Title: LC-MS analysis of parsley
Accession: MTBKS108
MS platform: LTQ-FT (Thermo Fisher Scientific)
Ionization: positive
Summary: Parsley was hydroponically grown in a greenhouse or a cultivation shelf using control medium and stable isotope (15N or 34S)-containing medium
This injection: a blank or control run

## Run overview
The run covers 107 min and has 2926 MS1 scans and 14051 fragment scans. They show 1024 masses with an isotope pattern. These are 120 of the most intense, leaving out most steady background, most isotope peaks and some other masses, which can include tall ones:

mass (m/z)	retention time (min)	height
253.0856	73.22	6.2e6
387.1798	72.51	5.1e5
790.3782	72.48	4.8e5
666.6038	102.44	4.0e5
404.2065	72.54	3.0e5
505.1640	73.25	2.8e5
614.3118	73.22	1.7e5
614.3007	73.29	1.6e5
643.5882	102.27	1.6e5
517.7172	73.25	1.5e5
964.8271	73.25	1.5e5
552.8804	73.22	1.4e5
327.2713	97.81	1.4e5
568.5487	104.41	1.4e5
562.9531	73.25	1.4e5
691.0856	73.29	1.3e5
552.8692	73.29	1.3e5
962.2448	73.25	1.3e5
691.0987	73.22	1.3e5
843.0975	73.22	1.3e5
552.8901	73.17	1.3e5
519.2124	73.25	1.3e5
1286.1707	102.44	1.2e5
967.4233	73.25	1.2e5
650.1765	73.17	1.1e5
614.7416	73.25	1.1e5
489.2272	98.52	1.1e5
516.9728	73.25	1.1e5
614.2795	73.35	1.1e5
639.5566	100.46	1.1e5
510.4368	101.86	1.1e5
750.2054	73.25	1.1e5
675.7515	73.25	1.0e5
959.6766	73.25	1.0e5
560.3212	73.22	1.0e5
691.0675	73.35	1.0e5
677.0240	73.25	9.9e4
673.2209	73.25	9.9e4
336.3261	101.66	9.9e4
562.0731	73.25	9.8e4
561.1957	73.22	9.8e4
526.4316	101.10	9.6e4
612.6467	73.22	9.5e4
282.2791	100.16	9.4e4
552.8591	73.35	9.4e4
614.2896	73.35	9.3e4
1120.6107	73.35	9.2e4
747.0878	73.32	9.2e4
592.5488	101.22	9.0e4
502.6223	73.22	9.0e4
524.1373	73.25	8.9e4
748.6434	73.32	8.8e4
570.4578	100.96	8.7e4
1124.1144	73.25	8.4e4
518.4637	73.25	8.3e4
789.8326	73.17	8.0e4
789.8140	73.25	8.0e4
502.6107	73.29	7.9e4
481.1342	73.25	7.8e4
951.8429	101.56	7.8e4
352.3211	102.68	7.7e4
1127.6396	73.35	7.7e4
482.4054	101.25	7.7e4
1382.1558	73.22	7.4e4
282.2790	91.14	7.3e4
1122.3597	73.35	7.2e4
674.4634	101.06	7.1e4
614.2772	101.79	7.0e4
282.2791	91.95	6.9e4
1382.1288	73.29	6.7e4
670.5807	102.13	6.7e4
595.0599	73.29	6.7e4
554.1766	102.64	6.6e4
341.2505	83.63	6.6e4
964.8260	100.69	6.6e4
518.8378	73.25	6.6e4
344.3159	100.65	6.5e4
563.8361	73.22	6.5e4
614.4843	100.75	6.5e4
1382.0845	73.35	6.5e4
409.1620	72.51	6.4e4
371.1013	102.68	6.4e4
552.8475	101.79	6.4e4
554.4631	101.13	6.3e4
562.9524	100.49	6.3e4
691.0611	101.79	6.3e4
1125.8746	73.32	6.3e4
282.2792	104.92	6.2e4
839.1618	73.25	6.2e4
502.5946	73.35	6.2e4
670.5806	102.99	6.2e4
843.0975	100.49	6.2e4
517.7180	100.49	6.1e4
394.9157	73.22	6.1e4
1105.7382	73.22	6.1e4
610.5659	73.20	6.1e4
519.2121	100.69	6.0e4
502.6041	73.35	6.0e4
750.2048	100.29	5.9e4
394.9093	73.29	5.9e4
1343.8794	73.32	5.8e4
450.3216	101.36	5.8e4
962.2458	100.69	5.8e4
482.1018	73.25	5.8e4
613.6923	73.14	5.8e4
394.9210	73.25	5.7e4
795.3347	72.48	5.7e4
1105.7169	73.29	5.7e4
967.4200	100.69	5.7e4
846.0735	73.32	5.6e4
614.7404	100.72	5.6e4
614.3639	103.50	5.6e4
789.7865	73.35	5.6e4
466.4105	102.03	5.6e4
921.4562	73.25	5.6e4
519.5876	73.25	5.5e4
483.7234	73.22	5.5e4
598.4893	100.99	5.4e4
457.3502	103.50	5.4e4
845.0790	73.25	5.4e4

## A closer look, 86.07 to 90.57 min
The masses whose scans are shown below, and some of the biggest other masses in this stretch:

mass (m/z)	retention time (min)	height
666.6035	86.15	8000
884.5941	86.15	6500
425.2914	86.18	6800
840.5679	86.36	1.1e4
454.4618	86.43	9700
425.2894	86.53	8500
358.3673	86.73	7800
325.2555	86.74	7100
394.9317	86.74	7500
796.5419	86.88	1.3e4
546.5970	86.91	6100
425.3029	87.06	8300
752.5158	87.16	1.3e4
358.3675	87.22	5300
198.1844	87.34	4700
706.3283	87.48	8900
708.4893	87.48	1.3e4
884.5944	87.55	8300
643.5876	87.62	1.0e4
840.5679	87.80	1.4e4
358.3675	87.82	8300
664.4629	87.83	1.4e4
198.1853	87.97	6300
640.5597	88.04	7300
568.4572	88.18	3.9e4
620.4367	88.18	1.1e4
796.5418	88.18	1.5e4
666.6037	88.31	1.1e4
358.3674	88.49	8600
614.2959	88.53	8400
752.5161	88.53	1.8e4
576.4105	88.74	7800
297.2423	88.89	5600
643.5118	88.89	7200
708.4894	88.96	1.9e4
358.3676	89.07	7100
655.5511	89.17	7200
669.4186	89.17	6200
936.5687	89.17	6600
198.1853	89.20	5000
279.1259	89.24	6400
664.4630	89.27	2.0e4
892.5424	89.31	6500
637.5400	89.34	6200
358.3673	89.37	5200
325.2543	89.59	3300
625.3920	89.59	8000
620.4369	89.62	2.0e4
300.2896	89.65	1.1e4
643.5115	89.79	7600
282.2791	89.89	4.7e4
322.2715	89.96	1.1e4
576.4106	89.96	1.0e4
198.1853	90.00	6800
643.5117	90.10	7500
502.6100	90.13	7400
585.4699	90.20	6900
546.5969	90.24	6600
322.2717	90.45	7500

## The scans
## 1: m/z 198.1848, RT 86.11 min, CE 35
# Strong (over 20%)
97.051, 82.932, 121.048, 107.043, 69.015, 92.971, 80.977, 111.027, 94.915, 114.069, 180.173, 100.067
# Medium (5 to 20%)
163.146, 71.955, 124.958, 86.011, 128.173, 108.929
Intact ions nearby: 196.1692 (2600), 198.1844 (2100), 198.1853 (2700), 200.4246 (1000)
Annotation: Best ion formula, uncertain: C12H24NO+. Much of the strong signal is not assigned to this ion.

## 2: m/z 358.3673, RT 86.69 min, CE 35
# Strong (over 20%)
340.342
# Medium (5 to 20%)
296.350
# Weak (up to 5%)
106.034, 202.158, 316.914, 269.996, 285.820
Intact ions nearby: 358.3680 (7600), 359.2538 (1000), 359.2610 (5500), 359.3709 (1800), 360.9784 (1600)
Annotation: Best ion formula, uncertain: C22H48NO2+. Much of the strong signal is not assigned to this ion.

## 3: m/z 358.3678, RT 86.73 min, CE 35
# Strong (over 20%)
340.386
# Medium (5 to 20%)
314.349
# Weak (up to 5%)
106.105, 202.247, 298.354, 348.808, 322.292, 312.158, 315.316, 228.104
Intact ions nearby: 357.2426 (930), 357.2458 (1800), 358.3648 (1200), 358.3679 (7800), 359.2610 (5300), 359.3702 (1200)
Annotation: Best ion formula, uncertain: C22H48NO2+. Much of the strong signal is not assigned to this ion.

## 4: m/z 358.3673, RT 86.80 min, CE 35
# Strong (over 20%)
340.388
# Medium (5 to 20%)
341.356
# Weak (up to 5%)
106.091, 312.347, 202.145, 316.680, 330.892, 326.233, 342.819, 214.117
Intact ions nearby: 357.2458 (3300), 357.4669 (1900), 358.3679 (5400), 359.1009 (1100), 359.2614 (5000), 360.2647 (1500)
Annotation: Best ion formula, uncertain: C22H48NO2+. Much of the strong signal is not assigned to this ion.

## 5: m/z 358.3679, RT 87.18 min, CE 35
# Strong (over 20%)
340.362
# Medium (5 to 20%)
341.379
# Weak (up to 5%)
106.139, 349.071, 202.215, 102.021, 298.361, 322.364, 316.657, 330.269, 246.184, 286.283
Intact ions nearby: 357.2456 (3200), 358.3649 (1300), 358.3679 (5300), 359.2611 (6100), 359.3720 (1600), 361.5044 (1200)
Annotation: Best ion formula, uncertain: C22H48NO2+.

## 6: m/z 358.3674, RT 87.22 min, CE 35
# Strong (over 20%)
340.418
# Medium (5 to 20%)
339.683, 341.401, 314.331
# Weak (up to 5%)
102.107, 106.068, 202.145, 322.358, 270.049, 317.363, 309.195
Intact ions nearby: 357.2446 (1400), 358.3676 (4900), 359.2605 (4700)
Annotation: Best ion formula, uncertain: C22H48NO2+. Much of the strong signal is not assigned to this ion.

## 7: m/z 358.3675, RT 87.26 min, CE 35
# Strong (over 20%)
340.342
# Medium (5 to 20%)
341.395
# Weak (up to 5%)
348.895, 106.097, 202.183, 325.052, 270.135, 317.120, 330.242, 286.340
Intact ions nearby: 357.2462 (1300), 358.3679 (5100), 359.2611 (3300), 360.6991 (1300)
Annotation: Best ion formula, uncertain: C22H48NO2+. Much of the strong signal is not assigned to this ion.

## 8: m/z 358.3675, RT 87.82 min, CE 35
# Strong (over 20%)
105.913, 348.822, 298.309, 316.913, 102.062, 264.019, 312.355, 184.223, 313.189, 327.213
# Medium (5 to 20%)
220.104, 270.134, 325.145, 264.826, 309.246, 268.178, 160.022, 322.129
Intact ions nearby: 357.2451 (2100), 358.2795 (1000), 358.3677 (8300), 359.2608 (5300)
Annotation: Best ion formula, uncertain: C22H48NO2+. Much of the strong signal is not assigned to this ion.

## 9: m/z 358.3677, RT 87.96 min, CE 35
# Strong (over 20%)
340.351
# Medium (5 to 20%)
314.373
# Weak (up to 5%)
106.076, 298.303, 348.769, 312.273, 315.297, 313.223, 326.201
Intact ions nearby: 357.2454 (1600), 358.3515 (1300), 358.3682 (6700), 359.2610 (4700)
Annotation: Best ion formula, uncertain: C22H48NO2+. Much of the strong signal is not assigned to this ion.

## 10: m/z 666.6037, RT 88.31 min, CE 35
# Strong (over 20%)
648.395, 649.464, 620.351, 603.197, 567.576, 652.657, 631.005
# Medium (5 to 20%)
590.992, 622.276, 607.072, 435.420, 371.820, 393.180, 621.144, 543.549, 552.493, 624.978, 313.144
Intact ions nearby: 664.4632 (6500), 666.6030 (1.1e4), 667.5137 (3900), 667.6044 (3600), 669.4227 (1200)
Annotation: Best ion formula, uncertain: C41H80NO5+. Much of the strong signal is not assigned to this ion.

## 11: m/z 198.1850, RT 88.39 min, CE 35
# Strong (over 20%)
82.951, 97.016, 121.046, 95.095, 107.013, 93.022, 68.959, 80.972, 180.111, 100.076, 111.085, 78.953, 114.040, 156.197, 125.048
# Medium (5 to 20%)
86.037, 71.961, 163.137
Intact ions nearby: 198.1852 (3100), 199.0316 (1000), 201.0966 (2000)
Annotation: Best ion formula, uncertain: C12H24NO+. Much of the strong signal is not assigned to this ion.

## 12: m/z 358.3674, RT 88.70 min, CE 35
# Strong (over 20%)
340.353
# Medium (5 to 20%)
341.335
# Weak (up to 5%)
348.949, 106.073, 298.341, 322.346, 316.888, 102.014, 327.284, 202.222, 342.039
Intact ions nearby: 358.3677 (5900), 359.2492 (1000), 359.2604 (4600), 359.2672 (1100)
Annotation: Best ion formula, uncertain: C22H48NO2+.

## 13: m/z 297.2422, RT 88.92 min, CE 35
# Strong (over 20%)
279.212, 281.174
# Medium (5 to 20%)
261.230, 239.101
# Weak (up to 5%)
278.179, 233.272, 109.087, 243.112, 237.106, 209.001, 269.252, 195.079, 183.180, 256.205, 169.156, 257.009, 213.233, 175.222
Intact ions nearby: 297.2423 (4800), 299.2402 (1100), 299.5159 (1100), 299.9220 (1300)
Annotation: Best ion formula, uncertain: C18H33O3+. This scan alone may not settle the call. Much of the strong signal is not assigned to this ion.

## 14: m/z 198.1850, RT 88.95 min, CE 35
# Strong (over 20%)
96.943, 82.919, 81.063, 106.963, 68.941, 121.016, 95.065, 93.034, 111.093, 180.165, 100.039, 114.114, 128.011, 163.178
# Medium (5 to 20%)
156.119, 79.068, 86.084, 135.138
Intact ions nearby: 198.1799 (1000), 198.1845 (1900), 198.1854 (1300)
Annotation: Best ion formula, uncertain: C12H24NO+. Much of the strong signal is not assigned to this ion. The spectrum may be mixed.

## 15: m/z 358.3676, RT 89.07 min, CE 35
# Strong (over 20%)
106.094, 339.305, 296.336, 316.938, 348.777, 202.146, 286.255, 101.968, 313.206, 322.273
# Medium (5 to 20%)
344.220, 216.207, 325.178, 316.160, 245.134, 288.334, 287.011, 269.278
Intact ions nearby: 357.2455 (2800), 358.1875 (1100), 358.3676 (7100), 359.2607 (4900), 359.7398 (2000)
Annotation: Best ion formula, uncertain: C22H48NO2+. Much of the strong signal is not assigned to this ion.

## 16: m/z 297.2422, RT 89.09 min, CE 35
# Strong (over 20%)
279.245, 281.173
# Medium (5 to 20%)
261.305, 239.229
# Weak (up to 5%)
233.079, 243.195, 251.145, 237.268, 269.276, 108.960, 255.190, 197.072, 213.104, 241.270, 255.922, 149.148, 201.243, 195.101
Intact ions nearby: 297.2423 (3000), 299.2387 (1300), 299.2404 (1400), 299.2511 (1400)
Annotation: Best ion formula, uncertain: C18H33O3+. This scan alone may not settle the call. Much of the strong signal is not assigned to this ion.

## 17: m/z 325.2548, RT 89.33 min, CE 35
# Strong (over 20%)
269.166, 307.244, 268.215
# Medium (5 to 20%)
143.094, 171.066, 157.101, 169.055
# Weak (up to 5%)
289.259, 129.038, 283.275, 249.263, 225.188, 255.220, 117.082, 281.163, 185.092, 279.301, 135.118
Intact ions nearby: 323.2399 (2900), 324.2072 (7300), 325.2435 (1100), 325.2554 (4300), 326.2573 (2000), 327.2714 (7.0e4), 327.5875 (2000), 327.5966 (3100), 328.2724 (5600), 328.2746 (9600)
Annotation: Neutral losses: H2O to 307.244. No formula scored well. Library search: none.

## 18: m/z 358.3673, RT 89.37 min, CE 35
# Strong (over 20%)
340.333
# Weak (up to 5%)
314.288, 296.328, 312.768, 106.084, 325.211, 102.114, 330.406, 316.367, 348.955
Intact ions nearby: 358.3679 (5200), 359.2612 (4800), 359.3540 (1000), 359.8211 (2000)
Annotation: The ion is C22H48NO2+. Confidence 0.95.
Possible structures (probability):
Butyl stearate, CCCCCCCCCCCCCCCCCC(=O)OCCCC as [M+NH4]+, p=0.26
behenic-acid, CCCCCCCCCCCCCCCCCCCCCC(=O)O as [M+NH4]+, p=0.05
2-[2-(octadecylamino)ethoxy]ethanol, CCCCCCCCCCCCCCCCCCNCCOCCO as [M+H]+, p=0.03
something else, p=0.66

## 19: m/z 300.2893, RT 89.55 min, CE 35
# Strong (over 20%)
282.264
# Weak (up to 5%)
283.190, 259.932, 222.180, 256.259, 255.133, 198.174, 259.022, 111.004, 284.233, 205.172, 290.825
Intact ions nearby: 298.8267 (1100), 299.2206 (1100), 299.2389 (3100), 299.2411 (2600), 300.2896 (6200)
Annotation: Best ion formula, uncertain: C18H38NO2+. Much of the strong signal is not assigned to this ion.

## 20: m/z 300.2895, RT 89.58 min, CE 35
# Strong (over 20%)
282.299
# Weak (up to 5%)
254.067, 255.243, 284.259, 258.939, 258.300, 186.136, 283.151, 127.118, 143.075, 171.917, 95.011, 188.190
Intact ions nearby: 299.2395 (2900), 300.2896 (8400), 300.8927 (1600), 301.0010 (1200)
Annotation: The ion is C18H38NO2+. Much of the strong signal is not assigned to this ion.

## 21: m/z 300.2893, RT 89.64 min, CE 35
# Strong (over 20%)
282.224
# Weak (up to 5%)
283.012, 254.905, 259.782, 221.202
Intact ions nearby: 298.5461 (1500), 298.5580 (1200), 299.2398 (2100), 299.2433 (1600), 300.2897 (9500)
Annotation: Best ion formula, uncertain: C18H38NO2+. Much of the strong signal is not assigned to this ion.

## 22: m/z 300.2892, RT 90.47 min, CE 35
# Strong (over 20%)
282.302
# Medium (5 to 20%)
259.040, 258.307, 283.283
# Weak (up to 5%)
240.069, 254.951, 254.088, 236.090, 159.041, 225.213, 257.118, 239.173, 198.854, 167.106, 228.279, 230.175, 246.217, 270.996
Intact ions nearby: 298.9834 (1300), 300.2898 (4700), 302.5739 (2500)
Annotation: Best ion formula, uncertain: C18H38NO2+. Much of the strong signal is not assigned to this ion.

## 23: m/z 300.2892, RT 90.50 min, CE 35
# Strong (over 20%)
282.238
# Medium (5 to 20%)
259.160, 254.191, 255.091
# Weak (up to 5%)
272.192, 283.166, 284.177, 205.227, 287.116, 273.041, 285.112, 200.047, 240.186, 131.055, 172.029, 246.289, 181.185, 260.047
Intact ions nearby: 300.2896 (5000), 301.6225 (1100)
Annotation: Best ion formula, uncertain: C18H38NO2+. Much of the strong signal is not assigned to this ion.

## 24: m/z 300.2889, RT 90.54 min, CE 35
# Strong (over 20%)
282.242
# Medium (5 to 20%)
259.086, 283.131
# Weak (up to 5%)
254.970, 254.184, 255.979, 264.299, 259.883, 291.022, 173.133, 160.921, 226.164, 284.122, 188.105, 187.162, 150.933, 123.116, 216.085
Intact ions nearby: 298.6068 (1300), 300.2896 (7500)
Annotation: Best ion formula, uncertain: C18H38NO2+. This scan alone may not settle the call. Much of the strong signal is not assigned to this ion.

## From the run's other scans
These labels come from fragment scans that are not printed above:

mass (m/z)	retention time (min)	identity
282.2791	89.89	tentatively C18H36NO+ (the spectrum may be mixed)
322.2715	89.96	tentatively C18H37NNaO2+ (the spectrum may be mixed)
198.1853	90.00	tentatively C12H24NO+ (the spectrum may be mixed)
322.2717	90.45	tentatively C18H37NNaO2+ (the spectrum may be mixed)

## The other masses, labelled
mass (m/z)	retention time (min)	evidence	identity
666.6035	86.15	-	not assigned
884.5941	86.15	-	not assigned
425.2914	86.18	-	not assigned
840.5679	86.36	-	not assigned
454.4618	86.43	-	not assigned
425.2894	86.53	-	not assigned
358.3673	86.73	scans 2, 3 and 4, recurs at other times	tentatively C22H48NO2+ (the spectrum may be mixed) (perhaps background, or a peak's tail)
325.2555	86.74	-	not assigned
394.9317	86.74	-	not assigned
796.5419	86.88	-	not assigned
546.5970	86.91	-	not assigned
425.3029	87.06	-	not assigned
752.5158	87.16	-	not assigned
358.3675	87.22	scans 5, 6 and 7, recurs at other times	tentatively C22H48NO2+ (perhaps background, or a peak's tail)
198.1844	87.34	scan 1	tentatively C12H24NO+ (the spectrum may be mixed)
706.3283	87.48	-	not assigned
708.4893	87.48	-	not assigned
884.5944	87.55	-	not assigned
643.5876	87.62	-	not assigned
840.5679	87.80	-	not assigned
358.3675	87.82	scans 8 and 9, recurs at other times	tentatively C22H48NO2+ (the spectrum may be mixed) (perhaps background, or a peak's tail)
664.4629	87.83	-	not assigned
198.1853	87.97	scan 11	tentatively C12H24NO+ (the spectrum may be mixed)
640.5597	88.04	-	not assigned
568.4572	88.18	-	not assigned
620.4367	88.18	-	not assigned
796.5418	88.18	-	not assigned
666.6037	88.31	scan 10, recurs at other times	tentatively C41H80NO5+ (the spectrum may be mixed) (perhaps background, or a peak's tail)
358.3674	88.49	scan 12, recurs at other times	tentatively C22H48NO2+ (perhaps background, or a peak's tail)
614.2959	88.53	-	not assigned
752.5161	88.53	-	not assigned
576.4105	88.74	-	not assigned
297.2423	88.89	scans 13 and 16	tentatively C18H33O3+ (the spectrum may be mixed)
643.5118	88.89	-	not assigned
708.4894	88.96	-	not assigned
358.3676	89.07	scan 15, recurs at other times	tentatively C22H48NO2+ (the spectrum may be mixed) (perhaps background, or a peak's tail)
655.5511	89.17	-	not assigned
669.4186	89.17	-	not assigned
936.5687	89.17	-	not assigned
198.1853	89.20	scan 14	tentatively C12H24NO+ (the spectrum may be mixed)
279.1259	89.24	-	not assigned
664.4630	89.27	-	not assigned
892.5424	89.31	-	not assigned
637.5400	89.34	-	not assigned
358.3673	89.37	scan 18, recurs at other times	C22H48NO2+ (perhaps background, or a peak's tail)
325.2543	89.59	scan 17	not assigned
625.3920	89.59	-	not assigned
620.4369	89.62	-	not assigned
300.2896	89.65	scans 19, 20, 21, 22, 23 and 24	tentatively C18H38NO2+ (the spectrum may be mixed)
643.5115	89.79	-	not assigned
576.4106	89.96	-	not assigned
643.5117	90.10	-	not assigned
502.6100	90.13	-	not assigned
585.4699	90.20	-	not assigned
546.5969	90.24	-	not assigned